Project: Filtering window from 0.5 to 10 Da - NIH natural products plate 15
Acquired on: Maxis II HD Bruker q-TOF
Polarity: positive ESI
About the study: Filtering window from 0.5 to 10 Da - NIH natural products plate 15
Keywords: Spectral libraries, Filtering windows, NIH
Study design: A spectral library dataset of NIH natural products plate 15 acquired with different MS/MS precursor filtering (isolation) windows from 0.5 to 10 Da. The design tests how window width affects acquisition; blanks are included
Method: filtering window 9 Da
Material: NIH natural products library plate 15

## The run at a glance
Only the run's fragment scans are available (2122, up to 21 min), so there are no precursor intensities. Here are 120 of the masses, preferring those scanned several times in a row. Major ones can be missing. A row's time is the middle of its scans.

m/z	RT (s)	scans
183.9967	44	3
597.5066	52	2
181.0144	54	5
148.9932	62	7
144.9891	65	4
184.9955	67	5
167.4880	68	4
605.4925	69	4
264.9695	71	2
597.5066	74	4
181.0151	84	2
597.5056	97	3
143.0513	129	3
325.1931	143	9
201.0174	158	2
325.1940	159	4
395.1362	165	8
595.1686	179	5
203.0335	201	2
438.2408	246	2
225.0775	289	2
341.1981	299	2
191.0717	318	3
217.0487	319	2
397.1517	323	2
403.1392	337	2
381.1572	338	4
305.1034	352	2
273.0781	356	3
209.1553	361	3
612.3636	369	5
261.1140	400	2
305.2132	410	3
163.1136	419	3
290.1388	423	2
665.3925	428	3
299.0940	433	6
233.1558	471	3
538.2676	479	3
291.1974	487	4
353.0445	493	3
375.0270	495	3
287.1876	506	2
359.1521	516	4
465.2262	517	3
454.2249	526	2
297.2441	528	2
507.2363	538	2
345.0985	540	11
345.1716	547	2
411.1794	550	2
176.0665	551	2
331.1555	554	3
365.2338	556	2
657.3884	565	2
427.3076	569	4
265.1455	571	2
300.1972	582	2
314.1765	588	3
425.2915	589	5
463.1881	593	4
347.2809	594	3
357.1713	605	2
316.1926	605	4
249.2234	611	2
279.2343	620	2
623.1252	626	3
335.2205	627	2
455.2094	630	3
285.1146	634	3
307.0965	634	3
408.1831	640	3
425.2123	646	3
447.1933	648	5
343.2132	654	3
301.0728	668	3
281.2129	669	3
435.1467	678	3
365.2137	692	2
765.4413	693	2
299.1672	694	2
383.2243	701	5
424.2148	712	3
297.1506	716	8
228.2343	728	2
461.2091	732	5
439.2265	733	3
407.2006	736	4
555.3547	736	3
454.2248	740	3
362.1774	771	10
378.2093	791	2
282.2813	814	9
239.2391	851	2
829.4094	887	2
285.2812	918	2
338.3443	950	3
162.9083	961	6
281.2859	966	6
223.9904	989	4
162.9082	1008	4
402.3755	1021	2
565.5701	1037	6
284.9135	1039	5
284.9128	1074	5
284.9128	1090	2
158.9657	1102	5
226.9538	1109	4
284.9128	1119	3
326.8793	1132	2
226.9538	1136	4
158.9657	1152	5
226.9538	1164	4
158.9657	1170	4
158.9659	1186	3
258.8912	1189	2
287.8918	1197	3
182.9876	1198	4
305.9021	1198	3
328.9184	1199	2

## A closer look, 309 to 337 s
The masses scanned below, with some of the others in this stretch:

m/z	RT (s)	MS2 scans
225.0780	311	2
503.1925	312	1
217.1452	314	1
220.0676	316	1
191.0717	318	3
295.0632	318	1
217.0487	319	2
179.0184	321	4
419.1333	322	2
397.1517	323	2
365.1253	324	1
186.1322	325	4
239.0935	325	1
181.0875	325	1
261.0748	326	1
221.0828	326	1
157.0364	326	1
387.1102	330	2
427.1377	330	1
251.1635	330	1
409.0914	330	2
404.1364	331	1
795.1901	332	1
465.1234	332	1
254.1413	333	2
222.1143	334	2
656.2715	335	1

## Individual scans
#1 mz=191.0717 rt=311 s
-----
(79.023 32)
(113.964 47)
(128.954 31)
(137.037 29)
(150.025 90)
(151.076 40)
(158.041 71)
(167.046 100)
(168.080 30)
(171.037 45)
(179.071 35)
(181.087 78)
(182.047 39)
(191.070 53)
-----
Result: Ion formula C11H11O3+; adduct and structure open. This scan alone may not settle the call. Much of the strong signal is not assigned to this ion.

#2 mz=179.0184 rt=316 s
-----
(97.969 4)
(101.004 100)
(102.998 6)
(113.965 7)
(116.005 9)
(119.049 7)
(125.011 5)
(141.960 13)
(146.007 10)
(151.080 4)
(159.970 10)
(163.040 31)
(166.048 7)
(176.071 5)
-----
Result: Ion formula C4H12NaO2S2+; adduct and structure open. This scan alone may not settle the call. (p = 0.91).
Peak assignments:
- 101.004 C2H6NaOS+ (C2H6OS lost)

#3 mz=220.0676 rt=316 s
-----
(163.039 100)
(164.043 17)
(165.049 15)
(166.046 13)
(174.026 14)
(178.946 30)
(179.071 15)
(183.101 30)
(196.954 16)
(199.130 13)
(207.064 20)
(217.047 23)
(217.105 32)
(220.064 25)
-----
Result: No formula scored well. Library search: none.

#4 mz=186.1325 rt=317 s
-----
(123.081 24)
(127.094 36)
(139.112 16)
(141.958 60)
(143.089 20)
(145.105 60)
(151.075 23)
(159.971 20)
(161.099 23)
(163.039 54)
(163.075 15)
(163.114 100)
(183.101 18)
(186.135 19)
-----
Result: No formula scored well. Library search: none.

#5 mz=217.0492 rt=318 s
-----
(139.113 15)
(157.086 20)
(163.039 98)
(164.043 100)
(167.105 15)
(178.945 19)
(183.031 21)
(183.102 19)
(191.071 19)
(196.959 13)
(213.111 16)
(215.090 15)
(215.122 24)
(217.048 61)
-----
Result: Best ion formula, uncertain: C10H10NaO4+. This scan alone may not settle the call.

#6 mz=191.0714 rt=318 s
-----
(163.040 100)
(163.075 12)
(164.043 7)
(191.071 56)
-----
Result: Reads as calcium adduct ion (CaC5H15N2O3+). (p = 0.55)

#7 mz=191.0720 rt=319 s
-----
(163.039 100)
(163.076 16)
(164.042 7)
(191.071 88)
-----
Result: Reads as calcium adduct ion (CaC5H15N2O3+). (p = 0.55)

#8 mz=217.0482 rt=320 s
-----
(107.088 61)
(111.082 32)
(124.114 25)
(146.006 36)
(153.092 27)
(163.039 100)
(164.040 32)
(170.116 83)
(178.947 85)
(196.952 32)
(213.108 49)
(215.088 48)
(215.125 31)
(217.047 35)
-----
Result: Best ion formula, uncertain: C10H10NaO4+. Much of the strong signal is not assigned to this ion.

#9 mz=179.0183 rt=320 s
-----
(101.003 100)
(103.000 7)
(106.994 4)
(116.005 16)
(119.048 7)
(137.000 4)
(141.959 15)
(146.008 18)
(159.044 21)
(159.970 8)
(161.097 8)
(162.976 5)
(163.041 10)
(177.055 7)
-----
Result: Ion formula C4H12NaO2S2+; adduct and structure open. This scan alone may not settle the call. (p = 0.91).
Peak assignments:
- 101.003 C2H6NaOS+ (C2H6OS lost)

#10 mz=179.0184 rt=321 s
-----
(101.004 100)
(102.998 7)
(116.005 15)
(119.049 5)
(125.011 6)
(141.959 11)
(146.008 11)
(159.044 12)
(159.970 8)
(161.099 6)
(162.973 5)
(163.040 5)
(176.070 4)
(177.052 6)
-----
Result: Ion formula C4H12NaO2S2+; adduct and structure open. This scan alone may not settle the call. (p = 0.91).
Peak assignments:
- 101.004 C2H6NaOS+ (C2H6OS lost)

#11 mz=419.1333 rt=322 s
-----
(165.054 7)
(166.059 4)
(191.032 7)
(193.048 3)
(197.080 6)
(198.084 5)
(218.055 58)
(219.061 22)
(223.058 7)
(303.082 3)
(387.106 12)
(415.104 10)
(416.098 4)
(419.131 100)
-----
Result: Likely formula C19H24O9 ([M+Na]+, ion C19H24NaO9+). (p = 0.96). Class: Benzene and substituted derivatives.
Peak assignments:
- 165.054 C9H9O3+
- 191.032 C8H8NaO4+
- 193.048 C8H10NaO4+
- 218.055 C10H11NaO4+•
- 223.058 C9H12NaO5+
- 387.106 C18H20NaO8+ (CH4O lost)
- 419.131 C19H24NaO9+ (precursor)

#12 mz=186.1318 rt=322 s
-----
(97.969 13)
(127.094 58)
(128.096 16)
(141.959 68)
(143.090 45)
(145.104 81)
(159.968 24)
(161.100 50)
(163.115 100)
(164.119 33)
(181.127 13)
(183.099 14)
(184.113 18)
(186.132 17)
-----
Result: No formula scored well. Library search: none.

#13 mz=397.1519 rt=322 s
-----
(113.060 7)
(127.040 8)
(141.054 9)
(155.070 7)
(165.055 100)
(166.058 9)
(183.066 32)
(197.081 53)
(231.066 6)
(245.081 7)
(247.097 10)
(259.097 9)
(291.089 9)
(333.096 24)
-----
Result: Elutes with scan 11, and the two masses fit one molecule, C19H24O9, as [M+Na]+ there and [M+H]+ here. That would make the ion C19H25O9+.
Peak assignments:
- 113.060 C6H9O2+
- 127.040 C6H7O3+
- 141.054 C7H9O3+
- 155.070 C8H11O3+
- 165.055 C9H9O3+
- 183.066 C9H11O4+
- 197.081 C10H13O4+
- 231.066 C13H11O4+
- 245.081 C14H13O4+
- 247.097 C14H15O4+
- 259.097 C15H15O4+
- 333.096 C17H17O7+

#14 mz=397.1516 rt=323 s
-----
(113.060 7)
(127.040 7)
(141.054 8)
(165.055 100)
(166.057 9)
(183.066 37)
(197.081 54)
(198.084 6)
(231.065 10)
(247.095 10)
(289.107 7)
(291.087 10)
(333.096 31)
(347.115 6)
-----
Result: Comes out with scan 11, and together they fit one molecule, C19H24O9, as [M+Na]+ there and [M+H]+ here. The ion is then C19H25O9+.
Peak assignments:
- 113.060 C6H9O2+
- 141.054 C7H9O3+
- 165.055 C9H9O3+
- 183.066 C9H11O4+
- 197.081 C10H13O4+
- 231.065 C13H11O4+
- 289.107 C16H17O5+
- 291.087 C15H15O6+
- 333.096 C17H17O7+
- 347.115 C18H19O7+

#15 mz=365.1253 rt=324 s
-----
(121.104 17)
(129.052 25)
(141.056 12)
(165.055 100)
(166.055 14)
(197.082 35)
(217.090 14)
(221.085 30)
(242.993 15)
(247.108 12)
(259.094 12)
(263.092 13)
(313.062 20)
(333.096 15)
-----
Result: Neutral losses: CH4O to 333.096. No formula scored well. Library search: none.

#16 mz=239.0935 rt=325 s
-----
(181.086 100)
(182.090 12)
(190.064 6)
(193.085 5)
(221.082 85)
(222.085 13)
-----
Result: Likely formula C12H14O5 ([M+H]+, ion C12H15O5+). (p = 0.89).
Possible structures for C12H14O5 [M+H]+ (probability):
- 2-oxo-3-(3,4,5-trimethoxyphenyl)propanal, COc1cc(CC(=O)C=O)cc(OC)c1OC 9%
- 3,4,5-Trimethoxycinnamic acid, COc1cc(C=CC(=O)O)cc(OC)c1OC 8%
- other 83%
Peak assignments:
- 181.086 C10H13O3+ (C2H2O2 lost)
- 193.085 C11H13O3+ (CH2O2 lost)
- 221.082 C12H13O4+ (H2O lost)

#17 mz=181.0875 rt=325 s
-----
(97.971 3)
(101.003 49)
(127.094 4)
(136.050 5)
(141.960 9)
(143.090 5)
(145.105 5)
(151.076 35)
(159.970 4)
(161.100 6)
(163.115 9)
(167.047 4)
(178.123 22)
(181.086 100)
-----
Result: Best ion formula, uncertain: C10H13O3+. May be an in-source fragment.

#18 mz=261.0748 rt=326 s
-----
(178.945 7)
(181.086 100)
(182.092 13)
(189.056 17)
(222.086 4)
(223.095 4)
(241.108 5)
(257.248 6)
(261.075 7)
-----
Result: Elutes with scan 16, and together they fit one molecule, C12H14O5, as [M+H]+ there and [M+Na]+ here. The ion is then C12H14NaO5+.
Peak assignments:
- 181.086 C10H13O3+ (C2HNaO2 lost)
- 261.075 C12H14NaO5+ (precursor)

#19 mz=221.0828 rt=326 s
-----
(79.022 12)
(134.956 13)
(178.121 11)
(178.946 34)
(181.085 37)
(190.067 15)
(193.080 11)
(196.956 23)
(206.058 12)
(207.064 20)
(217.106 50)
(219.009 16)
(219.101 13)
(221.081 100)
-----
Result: Best ion formula, uncertain: C12H13O4+. This scan alone may not settle the call. Much of the strong signal is not assigned to this ion.

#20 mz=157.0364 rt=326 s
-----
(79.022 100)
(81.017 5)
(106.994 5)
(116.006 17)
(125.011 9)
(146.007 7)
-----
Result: Ion formula C4H13O2S2+; adduct and structure open. This scan alone may not settle the call. (p = 0.93).
Peak assignments:
- 79.022 C2H7OS+ (C2H6OS lost)

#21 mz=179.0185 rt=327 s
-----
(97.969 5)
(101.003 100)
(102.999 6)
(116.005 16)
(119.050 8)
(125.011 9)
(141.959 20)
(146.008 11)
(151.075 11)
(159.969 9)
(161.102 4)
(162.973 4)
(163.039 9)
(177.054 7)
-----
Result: Ion formula C4H12NaO2S2+; adduct and structure open. This scan alone may not settle the call. (p = 0.91).
Peak assignments:
- 101.003 C2H6NaOS+ (C2H6OS lost)

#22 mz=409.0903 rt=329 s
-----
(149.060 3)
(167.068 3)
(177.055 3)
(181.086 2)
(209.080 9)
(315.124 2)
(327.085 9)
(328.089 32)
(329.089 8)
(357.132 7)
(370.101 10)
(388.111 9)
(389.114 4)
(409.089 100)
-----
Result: Best ion formula, uncertain: C20H18NaO8+. This scan alone may not settle the call.

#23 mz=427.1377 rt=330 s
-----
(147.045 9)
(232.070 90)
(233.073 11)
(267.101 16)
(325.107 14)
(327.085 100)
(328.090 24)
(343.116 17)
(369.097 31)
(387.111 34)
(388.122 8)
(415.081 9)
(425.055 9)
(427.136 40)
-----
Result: Best ion formula, uncertain: C21H24NaO8+. This scan alone may not settle the call. (p = 0.79).
Peak assignments:
- 147.045 C9H7O2+
- 232.070 C11H13NaO4+•
- 267.101 C17H15O3+
- 325.107 C19H17O5+
- 343.116 C17H20NaO6+ (C4H4O2 lost)
- 427.136 C21H24NaO8+ (precursor)

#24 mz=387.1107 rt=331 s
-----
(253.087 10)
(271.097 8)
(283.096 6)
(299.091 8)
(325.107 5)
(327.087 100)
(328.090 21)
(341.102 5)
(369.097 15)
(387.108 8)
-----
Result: [M+H]+, C20H18O8, COc1cc(C2=CC(=O)OC2CC(=O)O)c(OC)c(O)c1-c1ccc(O)cc1, 2-[3-[3-hydroxy-4-(4-hydroxyphenyl)-2,5-dimethoxyphenyl]-5-oxo-2H-furan-2-yl]acetic acid [level 2]. (Benzenoids / Benzene and substituted derivatives).
Peak assignments:
- 253.087 C16H13O3+
- 271.097 C16H15O4+
- 283.096 C17H15O4+
- 299.091 C17H15O5+ (C3H4O3 lost)
- 325.107 C19H17O5+ (CH2O3 lost)
- 327.087 C18H15O6+ (C2H4O2 lost)
- 341.102 C19H17O6+ (CH2O2 lost)
- 369.097 C20H17O7+ (H2O lost)
- 387.108 C20H19O8+ (precursor)

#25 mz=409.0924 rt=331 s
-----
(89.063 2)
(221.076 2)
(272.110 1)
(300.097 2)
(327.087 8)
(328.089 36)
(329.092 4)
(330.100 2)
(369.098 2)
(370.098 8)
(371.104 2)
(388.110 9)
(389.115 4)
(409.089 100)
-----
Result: Elutes with scan 24, and the two masses fit one molecule, C20H18O8, as [M+H]+ there and [M+Na]+ here. The ion is then C20H18NaO8+.

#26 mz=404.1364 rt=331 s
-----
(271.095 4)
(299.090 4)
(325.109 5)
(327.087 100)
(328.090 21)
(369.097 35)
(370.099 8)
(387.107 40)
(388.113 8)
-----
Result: Comes out with scan 24, and the two masses fit one molecule, C20H18O8, as [M+H]+ there and [M+NH4]+ here. Without that clue: [M+NH4]+ of C20H18O8; best candidate, uncertain: COc1cc(C2=CC(=O)OC2CC(=O)O)c(OC)c(O)c1-c1ccc(O)cc1. (p = 0.54).
Possible structures for C20H18O8 [M+NH4]+ (probability):
- COc1cc(C2=CC(=O)OC2CC(=O)O)c(OC)c(O)c1-c1ccc(O)cc1 54%
- Terphenolide, COc1cc(-c2ccc(O)cc2)c(OC)c(O)c1C1=CC(=O)OC1CC(=O)O 15%
- Diferulic acid, COc1cc(C=CC(=O)O)cc(-c2cc(C=CC(=O)O)cc(OC)c2O)c1O 4%
- other 27%
Peak assignments:
- 325.109 C19H17O5+ (CH5NO3 lost)
- 327.087 C18H15O6+ (C2H7NO2 lost)
- 369.097 C20H17O7+ (H2O + NH3 lost)
- 387.107 C20H19O8+ (NH3 lost)

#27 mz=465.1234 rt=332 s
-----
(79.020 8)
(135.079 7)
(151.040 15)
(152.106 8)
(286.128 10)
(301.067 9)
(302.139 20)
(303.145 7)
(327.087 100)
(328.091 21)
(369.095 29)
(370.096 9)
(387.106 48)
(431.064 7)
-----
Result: Ranked ion formulas (unconfirmed): C21H20F3N4O3S+ 0.32. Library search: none.

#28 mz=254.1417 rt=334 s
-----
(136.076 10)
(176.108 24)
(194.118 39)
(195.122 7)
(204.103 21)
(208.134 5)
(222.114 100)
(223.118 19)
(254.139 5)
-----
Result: Likely formula C13H19NO4 ([M+H]+, ion C13H20NO4+). (p = 1.00).
Peak assignments:
- 136.076 C8H10NO+
- 176.108 C11H14NO+ (C2H6O3 lost)
- 194.118 C11H16NO2+ (C2H4O2 lost)
- 204.103 C12H14NO2+
- 208.134 C12H18NO2+ (CH2O2 lost)
- 222.114 C12H16NO3+ (CH4O lost)
- 254.139 C13H20NO4+ (precursor)

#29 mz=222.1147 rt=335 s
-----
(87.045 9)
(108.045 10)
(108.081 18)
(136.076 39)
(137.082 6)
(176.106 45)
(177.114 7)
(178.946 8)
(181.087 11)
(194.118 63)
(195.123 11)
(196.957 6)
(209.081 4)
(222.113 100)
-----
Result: Likely formula C12H15NO3 ([M+H]+, ion C12H16NO3+). This scan alone may not settle the call. (p = 0.78).
Peak assignments:
- 87.045 C4H7O2+
- 108.045 C6H6NO+
- 108.081 C7H10N+
- 136.076 C8H10NO+ (C4H6O2 lost)
- 194.118 C11H16NO2+ (CO lost)
- 222.113 C12H16NO3+ (precursor)

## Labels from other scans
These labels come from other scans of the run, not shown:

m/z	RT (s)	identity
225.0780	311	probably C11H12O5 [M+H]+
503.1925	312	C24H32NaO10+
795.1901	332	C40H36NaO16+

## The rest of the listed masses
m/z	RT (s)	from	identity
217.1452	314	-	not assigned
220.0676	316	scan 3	not assigned
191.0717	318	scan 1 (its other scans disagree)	probably C11H11O3+ (the spectrum may be mixed)
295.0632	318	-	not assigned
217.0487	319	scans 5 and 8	tentatively C10H10NaO4+
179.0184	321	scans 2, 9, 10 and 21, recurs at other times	probably C4H12NaO2S2+ (perhaps background, or a peak's tail)
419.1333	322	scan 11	probably C19H24O9 [M+Na]+
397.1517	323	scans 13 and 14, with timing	probably [M+H]+ of the molecule that gives 419.1333 (C19H24O9)
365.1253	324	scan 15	not assigned
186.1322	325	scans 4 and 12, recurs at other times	not assigned (perhaps background, or a peak's tail)
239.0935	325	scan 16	probably C12H14O5 [M+H]+
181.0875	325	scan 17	tentatively C10H13O3+
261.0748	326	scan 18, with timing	probably [M+Na]+ of the molecule that gives 239.0935 (C12H14O5)
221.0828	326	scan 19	tentatively C12H13O4+ (the spectrum may be mixed)
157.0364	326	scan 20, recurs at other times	probably C4H13O2S2+ (perhaps background, or a peak's tail)
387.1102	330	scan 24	putatively 2-[3-[3-hydroxy-4-(4-hydroxyphenyl)-2,5-dimethoxyphenyl]-5-oxo-2H-furan-2-yl]acetic acid, C20H18O8 [M+H]+
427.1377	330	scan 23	tentatively C21H24NaO8+
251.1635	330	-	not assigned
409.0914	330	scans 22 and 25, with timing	probably [M+Na]+ of the molecule that gives 387.1102 (C20H18O8)
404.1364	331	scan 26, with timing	tentatively COc1cc(C2=CC(=O)OC2CC(=O)O)c(OC)c(O)c1-c1ccc(O)cc1, C20H18O8 [M+NH4]+, though it may just be [M+NH4]+ of the molecule that gives 387.1102 (C20H18O8)
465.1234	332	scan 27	not assigned
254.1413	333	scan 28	probably C13H19NO4 [M+H]+
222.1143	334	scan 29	probably C12H15NO3 [M+H]+
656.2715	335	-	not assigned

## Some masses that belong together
- At 322 s, 2 masses probably come from one molecule, C19H24O9: 419.1333 [M+Na]+ and 397.1517 [M+H]+.
- At 325 s, 2 masses probably come from one molecule, C12H14O5: 239.0935 [M+H]+ and 261.0748 [M+Na]+.
- At 330 s, 2 masses probably come from one molecule, putatively 2-[3-[3-hydroxy-4-(4-hydroxyphenyl)-2,5-dimethoxyphenyl]-5-oxo-2H-furan-2-yl]acetic acid (C20H18O8): 387.1102 [M+H]+ and 409.0914 [M+Na]+.